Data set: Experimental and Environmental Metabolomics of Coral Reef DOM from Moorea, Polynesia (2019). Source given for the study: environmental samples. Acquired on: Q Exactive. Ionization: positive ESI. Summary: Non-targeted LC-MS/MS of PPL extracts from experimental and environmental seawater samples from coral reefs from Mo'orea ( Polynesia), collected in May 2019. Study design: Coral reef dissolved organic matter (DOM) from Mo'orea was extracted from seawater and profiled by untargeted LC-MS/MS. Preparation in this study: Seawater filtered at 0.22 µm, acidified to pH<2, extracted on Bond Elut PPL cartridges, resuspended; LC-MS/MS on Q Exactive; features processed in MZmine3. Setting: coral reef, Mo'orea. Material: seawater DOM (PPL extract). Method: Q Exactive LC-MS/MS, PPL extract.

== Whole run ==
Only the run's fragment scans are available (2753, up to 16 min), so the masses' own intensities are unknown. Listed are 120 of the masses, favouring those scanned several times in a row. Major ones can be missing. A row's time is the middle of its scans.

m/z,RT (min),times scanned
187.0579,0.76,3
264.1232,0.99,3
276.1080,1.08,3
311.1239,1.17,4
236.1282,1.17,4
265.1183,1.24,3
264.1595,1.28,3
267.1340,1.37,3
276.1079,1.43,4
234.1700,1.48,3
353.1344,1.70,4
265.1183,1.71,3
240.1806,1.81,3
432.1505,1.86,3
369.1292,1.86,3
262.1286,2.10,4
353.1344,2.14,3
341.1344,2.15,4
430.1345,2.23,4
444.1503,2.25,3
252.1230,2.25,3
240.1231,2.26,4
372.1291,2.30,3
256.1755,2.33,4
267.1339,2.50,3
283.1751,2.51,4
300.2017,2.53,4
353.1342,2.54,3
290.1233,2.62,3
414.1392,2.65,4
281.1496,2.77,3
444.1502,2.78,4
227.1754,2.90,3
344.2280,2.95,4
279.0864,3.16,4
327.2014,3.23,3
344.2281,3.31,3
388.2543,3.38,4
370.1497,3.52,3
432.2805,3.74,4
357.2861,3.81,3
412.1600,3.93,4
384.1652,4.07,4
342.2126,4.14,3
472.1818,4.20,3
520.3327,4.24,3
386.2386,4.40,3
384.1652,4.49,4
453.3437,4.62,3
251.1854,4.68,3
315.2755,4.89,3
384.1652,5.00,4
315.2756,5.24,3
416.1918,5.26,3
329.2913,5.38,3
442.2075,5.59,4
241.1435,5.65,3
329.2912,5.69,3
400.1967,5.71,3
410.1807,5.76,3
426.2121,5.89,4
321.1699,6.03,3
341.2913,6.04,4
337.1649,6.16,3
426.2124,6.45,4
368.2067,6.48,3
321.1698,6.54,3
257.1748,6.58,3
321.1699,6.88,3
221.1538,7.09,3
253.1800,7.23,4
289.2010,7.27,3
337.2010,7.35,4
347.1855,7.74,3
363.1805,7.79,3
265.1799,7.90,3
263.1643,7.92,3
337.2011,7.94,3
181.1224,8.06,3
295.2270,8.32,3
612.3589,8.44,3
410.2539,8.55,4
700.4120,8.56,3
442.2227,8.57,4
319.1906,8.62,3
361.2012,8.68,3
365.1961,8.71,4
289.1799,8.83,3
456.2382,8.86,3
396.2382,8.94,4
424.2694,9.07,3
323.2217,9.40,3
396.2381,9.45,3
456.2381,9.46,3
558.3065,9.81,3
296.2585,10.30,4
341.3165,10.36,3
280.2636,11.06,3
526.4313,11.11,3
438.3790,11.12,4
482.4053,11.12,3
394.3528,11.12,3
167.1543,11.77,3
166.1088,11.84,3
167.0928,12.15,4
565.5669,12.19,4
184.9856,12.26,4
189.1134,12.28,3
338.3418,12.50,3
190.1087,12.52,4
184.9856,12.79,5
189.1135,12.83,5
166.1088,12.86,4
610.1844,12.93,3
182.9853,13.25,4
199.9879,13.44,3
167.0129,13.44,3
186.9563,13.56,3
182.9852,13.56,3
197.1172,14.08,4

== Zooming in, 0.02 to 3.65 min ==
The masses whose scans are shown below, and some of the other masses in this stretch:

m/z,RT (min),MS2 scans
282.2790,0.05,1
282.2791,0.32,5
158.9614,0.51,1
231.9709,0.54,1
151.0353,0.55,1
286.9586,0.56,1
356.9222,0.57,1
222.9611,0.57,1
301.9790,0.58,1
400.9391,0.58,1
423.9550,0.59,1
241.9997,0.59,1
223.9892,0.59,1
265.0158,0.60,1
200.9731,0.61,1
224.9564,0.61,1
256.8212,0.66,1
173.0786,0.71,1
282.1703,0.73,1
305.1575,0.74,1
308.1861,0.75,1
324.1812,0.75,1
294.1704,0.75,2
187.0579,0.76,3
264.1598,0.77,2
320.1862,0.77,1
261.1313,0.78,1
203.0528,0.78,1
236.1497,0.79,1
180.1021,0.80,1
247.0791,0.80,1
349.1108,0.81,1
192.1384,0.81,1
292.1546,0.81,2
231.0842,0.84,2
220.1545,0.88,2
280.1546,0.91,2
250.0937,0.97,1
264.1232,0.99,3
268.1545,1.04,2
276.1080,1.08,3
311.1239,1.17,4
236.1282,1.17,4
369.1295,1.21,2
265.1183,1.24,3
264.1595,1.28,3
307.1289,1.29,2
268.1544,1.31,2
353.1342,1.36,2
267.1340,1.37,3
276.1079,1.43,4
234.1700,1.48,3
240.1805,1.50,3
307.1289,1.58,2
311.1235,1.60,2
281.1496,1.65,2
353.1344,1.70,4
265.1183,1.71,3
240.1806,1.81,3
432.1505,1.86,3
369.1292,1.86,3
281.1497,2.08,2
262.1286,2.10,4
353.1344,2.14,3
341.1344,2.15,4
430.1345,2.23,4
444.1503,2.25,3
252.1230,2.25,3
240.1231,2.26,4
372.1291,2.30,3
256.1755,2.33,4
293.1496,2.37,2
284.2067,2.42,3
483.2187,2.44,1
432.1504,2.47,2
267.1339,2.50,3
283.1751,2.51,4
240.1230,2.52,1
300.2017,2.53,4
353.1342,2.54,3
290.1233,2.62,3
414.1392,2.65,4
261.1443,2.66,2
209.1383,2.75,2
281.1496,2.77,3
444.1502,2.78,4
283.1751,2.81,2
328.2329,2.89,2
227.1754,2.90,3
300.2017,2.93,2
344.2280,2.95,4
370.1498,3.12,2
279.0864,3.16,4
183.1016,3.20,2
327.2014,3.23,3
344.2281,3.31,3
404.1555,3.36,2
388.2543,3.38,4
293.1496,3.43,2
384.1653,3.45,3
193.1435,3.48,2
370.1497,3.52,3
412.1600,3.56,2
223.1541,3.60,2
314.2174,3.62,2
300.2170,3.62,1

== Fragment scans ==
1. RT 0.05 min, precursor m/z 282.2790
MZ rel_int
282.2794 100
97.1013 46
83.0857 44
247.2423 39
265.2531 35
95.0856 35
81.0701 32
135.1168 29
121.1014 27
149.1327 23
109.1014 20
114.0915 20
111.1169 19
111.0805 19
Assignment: Tentatively the lipid FA 18:1 amide (C18H35NO, [M+H]+).
Peaks: 282.2794 precursor | 265.2531 C18H33O+ (NH3 lost) | 247.2423 C18H31+ (H2O + NH3 lost) | 149.1327 C11H17+ | 135.1168 C10H15+ | 121.1014 C9H13+ | 114.0915 C6H12NO+ (C12H24 lost) | 111.1169 C8H15+ (C10H21NO lost) | 111.0805 C7H11O+ (C11H25N lost) | 109.1014 C8H13+ (C10H23NO lost) | 97.1013 C7H13+ (C11H23NO lost) | 95.0856 C7H11+ (C11H25NO lost) | 83.0857 C6H11+ (C12H25NO lost) | 81.0701 C6H9+

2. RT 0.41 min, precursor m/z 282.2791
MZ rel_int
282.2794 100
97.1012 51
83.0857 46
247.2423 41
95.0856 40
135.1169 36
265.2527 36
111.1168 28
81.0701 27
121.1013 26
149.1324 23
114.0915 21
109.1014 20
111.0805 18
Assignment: Tentatively the lipid FA 18:1 amide (C18H35NO, [M+H]+).
Peaks: 282.2794 precursor | 265.2527 C18H33O+ (NH3 lost) | 247.2423 C18H31+ (H2O + NH3 lost) | 149.1324 C11H17+ | 135.1169 C10H15+ | 121.1013 C9H13+ | 114.0915 C6H12NO+ (C12H24 lost) | 111.1168 C8H15+ (C10H21NO lost) | 111.0805 C7H11O+ (C11H25N lost) | 109.1014 C8H13+ (C10H23NO lost) | 97.1012 C7H13+ (C11H23NO lost) | 95.0856 C7H11+ (C11H25NO lost) | 83.0857 C6H11+ (C12H25NO lost) | 81.0701 C6H9+

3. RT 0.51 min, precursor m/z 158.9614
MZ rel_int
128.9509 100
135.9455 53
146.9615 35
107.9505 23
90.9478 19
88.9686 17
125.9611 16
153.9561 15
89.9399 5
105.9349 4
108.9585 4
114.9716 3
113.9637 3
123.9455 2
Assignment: Likely salt cluster ion.

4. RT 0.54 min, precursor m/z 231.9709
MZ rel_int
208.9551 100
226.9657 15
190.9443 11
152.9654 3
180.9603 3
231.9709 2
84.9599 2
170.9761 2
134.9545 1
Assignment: Likely inorganic or metal-containing ion.

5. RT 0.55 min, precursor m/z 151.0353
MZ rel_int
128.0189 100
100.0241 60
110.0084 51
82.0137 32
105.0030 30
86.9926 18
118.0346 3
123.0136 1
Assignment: Probably not a sample metabolite as such: magnesium adduct ion, MgC5H7N2O2+.

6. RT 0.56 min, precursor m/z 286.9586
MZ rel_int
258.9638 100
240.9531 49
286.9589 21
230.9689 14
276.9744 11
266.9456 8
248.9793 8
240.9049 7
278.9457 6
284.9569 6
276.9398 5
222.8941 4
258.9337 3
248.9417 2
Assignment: Likely inorganic or metal-containing ion.

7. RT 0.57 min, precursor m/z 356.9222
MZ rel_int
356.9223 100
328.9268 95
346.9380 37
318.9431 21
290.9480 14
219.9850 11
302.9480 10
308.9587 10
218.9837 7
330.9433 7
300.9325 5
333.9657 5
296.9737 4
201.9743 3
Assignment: Likely inorganic or metal-containing ion.

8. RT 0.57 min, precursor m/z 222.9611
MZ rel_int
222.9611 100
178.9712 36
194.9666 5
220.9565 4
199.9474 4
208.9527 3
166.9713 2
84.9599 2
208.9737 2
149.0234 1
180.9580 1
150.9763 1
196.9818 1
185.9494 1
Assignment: Likely inorganic or metal-containing ion.

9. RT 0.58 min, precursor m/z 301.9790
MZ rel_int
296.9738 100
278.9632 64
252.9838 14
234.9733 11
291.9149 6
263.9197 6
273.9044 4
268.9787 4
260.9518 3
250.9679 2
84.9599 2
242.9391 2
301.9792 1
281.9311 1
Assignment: Likely inorganic or metal-containing ion.

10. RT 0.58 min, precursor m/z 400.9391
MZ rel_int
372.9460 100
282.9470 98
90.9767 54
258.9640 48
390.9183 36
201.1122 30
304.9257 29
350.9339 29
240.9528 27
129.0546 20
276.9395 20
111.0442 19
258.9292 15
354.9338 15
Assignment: Likely inorganic or metal-containing ion. A better scan would help confirm this.

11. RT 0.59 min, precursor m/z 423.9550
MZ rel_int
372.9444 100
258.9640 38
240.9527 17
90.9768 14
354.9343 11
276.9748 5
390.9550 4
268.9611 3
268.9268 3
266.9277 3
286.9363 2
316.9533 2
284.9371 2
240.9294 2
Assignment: Likely inorganic or metal-containing ion.

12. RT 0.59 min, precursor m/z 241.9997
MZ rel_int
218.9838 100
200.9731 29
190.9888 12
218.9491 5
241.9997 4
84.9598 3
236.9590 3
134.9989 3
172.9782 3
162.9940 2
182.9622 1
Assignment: Likely inorganic or metal-containing ion.

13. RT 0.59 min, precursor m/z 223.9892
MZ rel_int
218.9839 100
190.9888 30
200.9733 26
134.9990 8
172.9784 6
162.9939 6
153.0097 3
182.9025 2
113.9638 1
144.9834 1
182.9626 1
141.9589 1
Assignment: Likely metal adduct ion.

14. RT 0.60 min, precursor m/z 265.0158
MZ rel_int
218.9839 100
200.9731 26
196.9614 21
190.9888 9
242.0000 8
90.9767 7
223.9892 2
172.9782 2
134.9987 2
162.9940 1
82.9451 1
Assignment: Likely metal adduct ion.

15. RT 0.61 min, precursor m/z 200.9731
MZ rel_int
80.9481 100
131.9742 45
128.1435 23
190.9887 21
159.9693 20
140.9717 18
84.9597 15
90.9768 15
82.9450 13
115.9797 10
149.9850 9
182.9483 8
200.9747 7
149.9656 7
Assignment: Likely inorganic or metal-containing ion.

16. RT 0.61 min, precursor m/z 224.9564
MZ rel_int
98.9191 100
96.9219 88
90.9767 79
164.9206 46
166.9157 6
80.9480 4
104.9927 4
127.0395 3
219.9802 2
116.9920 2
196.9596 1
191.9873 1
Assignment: Likely inorganic or metal-containing ion.

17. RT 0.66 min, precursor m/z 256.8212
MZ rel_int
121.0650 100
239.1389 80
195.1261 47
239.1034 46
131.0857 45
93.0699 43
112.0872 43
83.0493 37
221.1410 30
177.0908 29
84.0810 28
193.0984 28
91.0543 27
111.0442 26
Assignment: Likely inorganic or metal-containing ion. A better scan would help confirm this.

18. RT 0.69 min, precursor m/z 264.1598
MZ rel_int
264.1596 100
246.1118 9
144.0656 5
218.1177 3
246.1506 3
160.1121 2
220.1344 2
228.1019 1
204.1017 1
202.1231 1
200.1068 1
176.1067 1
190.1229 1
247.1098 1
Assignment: The ion is C15H22NO3+.
Peaks: 264.1596 precursor | 218.1177 C13H16NO2+ (C2H6O lost) | 204.1017 C12H14NO2+ (C3H8O lost) | 202.1231 C13H16NO+ (C2H6O2 lost) | 200.1068 C13H14NO+ | 190.1229 C12H16NO+ (C3H6O2 lost) | 176.1067 C11H14NO+ (C4H8O2 lost) | 160.1121 C11H14N+ (C4H8O3 lost) | 144.0656 C6H10NO3+ (C9H12 lost)

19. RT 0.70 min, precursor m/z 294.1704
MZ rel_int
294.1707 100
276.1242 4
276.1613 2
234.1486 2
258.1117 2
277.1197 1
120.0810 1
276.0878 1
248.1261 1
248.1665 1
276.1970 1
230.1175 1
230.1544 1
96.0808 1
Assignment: The ion is C16H24NO4+. A better scan would help confirm this.

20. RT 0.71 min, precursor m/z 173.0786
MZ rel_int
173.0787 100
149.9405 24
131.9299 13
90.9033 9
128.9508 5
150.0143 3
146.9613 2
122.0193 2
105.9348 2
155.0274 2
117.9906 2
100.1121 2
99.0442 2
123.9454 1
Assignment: Likely inorganic or metal-containing ion. A better scan would help confirm this.

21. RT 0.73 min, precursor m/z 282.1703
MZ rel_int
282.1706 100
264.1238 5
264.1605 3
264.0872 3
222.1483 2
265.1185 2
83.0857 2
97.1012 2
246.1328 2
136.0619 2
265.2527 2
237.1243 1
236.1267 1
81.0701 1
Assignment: Ion formula probably C15H24NO4+.

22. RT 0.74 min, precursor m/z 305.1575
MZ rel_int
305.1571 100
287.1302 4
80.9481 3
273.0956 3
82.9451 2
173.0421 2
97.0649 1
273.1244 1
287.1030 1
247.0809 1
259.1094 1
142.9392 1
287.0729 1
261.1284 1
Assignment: The ion is C12H26NaO7+. A better scan would help confirm this.

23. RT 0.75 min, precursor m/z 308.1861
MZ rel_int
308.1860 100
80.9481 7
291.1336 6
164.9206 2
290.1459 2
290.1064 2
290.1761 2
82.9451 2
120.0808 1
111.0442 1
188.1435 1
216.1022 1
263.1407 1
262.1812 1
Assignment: The ion is C17H26NO4+. A better scan would help confirm this.

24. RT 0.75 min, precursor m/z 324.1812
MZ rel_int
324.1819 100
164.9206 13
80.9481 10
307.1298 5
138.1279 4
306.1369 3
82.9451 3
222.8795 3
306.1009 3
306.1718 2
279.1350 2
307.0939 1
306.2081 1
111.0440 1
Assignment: Ion formula probably C17H26NO5+. A better scan would help confirm this.

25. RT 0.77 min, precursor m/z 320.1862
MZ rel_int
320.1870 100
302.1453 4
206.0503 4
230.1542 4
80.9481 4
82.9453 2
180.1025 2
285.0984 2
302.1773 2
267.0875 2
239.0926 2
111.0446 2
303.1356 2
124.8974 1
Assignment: Ion formula probably C18H26NO4+. A better scan would help confirm this.

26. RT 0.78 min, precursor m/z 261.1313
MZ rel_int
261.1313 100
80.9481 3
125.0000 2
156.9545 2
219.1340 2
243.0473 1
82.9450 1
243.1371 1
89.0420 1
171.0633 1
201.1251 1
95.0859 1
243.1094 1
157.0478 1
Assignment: Ion formula probably C10H22NaO6+. A better scan would help confirm this.

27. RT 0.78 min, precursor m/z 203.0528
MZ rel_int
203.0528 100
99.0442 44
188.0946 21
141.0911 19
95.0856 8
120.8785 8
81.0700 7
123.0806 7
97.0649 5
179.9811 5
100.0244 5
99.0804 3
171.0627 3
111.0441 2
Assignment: Ion formula probably C6H12NaO6+.

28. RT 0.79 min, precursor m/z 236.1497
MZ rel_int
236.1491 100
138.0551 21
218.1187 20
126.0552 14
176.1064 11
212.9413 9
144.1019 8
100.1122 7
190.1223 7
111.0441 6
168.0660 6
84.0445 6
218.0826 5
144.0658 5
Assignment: The ion is C10H22NO5+. A better scan would help confirm this.

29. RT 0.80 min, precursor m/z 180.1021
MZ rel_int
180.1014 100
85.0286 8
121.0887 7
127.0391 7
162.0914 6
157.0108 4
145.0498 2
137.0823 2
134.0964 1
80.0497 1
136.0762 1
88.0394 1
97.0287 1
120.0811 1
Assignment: Mass differences fit H2O to 162.0914, CH2O2 to 134.0964, C2H4O2 to 120.0811. Low-mass fragments fit 137.0823 C6H9N4+, 136.0762 C8H10NO+, 134.0964 C9H12N+, 120.0811 C8H10N+, 97.0287 C5H5O2+, 88.0394 C3H6NO2+, 85.0286 C4H5O2+, 80.0497 C5H6N+. No formula scored well. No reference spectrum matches.

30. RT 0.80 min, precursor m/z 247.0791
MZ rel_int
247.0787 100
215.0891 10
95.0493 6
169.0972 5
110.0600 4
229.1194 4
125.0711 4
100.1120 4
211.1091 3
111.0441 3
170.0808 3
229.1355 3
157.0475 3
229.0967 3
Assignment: Low-mass fragments fit 125.0711 C6H9N2O+, 111.0441 C6H7O2+, 110.0600 C6H8NO+, 95.0493 C6H7O+. No formula scored well. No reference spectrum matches.

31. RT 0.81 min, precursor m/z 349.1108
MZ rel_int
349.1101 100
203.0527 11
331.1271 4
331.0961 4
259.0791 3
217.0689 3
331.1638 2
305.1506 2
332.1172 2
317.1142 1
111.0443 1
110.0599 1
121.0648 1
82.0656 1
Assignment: Ion formula probably C12H22NaO10+. A better scan would help confirm this.
Structure candidates for C12H22O10 [M+Na]+, most likely first: Neohesperidose, CC1OC(OC2C(O)OC(CO)C(O)C2O)C(O)C(O)C1O, p=15% | Robinose, CC1OC(OCC2OC(O)C(O)C(O)C2O)C(O)C(O)C1O, p=4% | beta-Glcp-(1->3)-Fucp, CC1OC(O)C(O)C(OC2OC(CO)C(O)C(O)C2O)C1O, p=3% | something else, p=78%
Peaks: 349.1101 precursor | 259.0791 C9H16NaO7+ (C3H6O3 lost) | 217.0689 C7H14NaO6+ (C5H8O4 lost) | 203.0527 C6H12NaO6+ (C6H10O4 lost) | 121.0648 C8H9O+ | 111.0443 C6H7O2+

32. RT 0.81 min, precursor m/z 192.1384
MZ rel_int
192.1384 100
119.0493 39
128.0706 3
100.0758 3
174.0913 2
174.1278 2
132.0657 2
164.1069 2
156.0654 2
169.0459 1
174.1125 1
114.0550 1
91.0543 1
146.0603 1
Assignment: The ion is C12H18NO+. A better scan would help confirm this.
Peaks: 192.1384 precursor | 174.1278 C12H16N+ (H2O lost) | 164.1069 C10H14NO+ (C2H4 lost) | 119.0493 C8H7O+ (C4H11N lost) | 100.0758 C5H10NO+ (C7H8 lost)

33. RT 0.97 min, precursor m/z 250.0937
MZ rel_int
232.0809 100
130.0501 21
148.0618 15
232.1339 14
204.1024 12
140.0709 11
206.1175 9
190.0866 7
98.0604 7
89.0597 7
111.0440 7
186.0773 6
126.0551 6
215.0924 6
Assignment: Ion formula probably C10H12N5O3+. Another ion of the same compound would help confirm this.

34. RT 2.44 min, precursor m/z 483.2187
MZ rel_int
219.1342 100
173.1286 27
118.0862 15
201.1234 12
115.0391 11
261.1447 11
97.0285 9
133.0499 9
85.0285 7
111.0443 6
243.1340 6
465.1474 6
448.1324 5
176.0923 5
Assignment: Formula candidates: C19H35N2O12+ 0.79. Assuming C19H35N2O12+: fragment formulas: 261.1447 C11H21N2O5+, 243.1340 C11H19N2O4+, 219.1342 C9H19N2O4+, 201.1234 C9H17N2O3+, 176.0923 C7H14NO4+, 173.1286 C8H17N2O2+, 133.0499 C5H9O4+, 118.0862 C5H12NO2+, 115.0391 C5H7O3+, 111.0443 C6H7O2+, 97.0285 C5H5O2+, 85.0285 C4H5O2+. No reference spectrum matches.

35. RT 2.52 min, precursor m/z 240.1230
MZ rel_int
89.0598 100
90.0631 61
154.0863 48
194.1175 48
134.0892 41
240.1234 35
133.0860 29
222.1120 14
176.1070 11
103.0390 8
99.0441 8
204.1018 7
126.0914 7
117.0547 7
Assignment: C12H18NO4+; most likely C12H17NO4 as [M+H]+. No structure assigned.
Peaks: 240.1234 precursor | 222.1120 C12H16NO3+ (H2O lost) | 204.1018 C12H14NO2+ (2 H2O lost) | 194.1175 C11H16NO2+ (CH2O2 lost) | 176.1070 C11H14NO+ (CH2O2 + H2O lost) | 154.0863 C8H12NO2+ (C4H6O2 lost) | 133.0860 C6H13O3+ (C6H5NO lost) | 126.0914 C7H12NO+ (C5H6O3 lost) | 117.0547 C5H9O3+ (C7H9NO lost) | 103.0390 C4H7O3+ (C8H11NO lost) | 99.0441 C5H7O2+ (C7H11NO2 lost) | 89.0598 C4H9O2+ (C8H9NO2 lost)

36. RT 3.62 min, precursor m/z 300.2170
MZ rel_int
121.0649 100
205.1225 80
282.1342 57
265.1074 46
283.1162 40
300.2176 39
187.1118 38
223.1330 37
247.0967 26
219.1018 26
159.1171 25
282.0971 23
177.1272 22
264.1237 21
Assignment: Ion formula probably C16H30NO4+.
Peaks: 300.2176 precursor | 223.1330 C13H19O3+ | 205.1225 C13H17O2+ | 187.1118 C13H15O+ | 159.1171 C12H15+ | 121.0649 C8H9O+

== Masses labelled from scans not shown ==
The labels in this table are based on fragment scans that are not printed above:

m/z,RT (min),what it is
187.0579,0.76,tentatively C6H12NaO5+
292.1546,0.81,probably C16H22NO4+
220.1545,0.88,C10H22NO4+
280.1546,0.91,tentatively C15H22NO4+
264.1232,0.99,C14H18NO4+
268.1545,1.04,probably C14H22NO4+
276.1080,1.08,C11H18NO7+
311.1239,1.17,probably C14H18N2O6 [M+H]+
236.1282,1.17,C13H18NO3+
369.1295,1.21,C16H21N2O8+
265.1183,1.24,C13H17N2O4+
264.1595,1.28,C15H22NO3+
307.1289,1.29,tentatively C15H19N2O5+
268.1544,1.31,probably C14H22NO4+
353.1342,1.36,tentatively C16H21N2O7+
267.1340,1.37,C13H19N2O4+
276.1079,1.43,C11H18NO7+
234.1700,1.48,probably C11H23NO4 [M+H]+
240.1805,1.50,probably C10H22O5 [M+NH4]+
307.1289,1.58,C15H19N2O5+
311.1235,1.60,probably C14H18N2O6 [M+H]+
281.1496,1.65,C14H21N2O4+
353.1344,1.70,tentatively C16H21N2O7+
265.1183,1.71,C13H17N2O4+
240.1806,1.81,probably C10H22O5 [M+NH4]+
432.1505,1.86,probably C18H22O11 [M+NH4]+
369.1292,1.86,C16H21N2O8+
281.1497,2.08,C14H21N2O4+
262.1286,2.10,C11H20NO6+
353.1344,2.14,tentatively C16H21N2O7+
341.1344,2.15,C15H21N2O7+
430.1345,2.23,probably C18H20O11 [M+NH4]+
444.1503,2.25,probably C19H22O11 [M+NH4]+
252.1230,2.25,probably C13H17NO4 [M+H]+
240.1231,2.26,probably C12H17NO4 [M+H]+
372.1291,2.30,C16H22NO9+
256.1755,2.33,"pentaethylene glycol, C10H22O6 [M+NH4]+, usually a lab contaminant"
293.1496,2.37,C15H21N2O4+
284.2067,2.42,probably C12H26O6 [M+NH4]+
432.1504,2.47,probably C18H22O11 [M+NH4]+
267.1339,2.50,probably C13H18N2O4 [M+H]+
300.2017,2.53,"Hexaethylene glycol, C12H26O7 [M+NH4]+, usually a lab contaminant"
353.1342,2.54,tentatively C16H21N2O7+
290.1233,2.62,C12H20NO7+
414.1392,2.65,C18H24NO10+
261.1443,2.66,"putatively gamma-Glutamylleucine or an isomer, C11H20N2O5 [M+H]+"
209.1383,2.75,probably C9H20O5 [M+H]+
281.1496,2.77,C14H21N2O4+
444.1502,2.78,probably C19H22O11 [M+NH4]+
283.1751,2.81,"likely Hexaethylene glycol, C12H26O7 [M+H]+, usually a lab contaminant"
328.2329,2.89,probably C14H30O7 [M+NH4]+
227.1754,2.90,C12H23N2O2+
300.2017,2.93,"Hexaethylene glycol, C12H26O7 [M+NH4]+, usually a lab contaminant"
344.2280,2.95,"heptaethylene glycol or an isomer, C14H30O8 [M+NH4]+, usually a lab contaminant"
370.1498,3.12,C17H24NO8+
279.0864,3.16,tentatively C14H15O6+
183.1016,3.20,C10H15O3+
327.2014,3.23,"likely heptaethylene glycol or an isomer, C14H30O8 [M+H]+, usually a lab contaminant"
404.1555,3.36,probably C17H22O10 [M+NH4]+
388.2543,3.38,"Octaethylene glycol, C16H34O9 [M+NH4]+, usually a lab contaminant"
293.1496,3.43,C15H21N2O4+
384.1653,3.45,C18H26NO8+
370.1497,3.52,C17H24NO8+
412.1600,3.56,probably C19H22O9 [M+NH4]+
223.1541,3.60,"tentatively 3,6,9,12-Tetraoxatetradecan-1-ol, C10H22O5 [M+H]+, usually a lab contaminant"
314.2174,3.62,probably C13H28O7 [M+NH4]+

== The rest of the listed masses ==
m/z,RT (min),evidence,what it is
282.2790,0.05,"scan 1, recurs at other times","tentatively FA 18:1 amide, C18H35NO [M+H]+, usually a lab contaminant (perhaps background, or a peak's tail)"
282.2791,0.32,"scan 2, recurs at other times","tentatively FA 18:1 amide, C18H35NO [M+H]+, usually a lab contaminant (perhaps background, or a peak's tail)"
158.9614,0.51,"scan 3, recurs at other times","probably a salt cluster ion (perhaps background, or a peak's tail)"
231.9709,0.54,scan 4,probably an inorganic or metal-containing ion
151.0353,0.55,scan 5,probably a magnesium adduct ion
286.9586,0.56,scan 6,probably an inorganic or metal-containing ion
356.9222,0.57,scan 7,probably an inorganic or metal-containing ion
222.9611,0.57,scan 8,probably an inorganic or metal-containing ion
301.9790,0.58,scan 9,probably an inorganic or metal-containing ion
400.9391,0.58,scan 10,probably an inorganic or metal-containing ion
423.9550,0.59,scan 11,probably an inorganic or metal-containing ion
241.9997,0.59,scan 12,probably an inorganic or metal-containing ion
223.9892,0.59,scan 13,probably a metal adduct ion
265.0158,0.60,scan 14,probably a metal adduct ion
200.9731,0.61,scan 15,probably an inorganic or metal-containing ion
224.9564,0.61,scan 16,probably an inorganic or metal-containing ion
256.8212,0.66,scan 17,probably an inorganic or metal-containing ion
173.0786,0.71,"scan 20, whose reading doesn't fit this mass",unknown
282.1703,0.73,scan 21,tentatively C15H24NO4+
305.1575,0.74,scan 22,probably C12H26NaO7+
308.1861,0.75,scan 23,probably C17H26NO4+
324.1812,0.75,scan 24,tentatively C17H26NO5+
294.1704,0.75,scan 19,probably C16H24NO4+
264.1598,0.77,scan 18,C15H22NO3+
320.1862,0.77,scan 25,tentatively C18H26NO4+
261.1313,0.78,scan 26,tentatively C10H22NaO6+
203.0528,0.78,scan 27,tentatively C6H12NaO6+
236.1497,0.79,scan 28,probably C10H22NO5+
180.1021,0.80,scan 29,unknown
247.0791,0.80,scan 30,unknown
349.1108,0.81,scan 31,tentatively C12H22NaO10+
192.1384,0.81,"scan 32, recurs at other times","probably C12H18NO+ (perhaps background, or a peak's tail)"
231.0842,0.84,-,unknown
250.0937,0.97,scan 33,tentatively C10H12N5O3+
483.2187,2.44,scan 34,unknown
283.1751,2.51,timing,"probably [M+H]+ of the molecule that gives 300.2017 (Hexaethylene glycol), usually a lab contaminant"
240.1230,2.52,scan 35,probably C12H17NO4 [M+H]+
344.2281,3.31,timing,"probably [M+NH4]+ of the molecule that gives 327.2014 (likely heptaethylene glycol or an isomer), usually a lab contaminant"
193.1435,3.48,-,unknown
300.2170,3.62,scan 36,tentatively C16H30NO4+

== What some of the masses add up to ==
- At 2.53 min, 2 masses probably come from one molecule, Hexaethylene glycol (C12H26O7), usually a lab contaminant: 300.2017 [M+NH4]+ and 283.1751 [M+H]+.
- At 3.23 min, 2 masses probably come from one molecule, likely heptaethylene glycol or an isomer (C14H30O8), usually a lab contaminant: 327.2014 [M+H]+ and 344.2281 [M+NH4]+.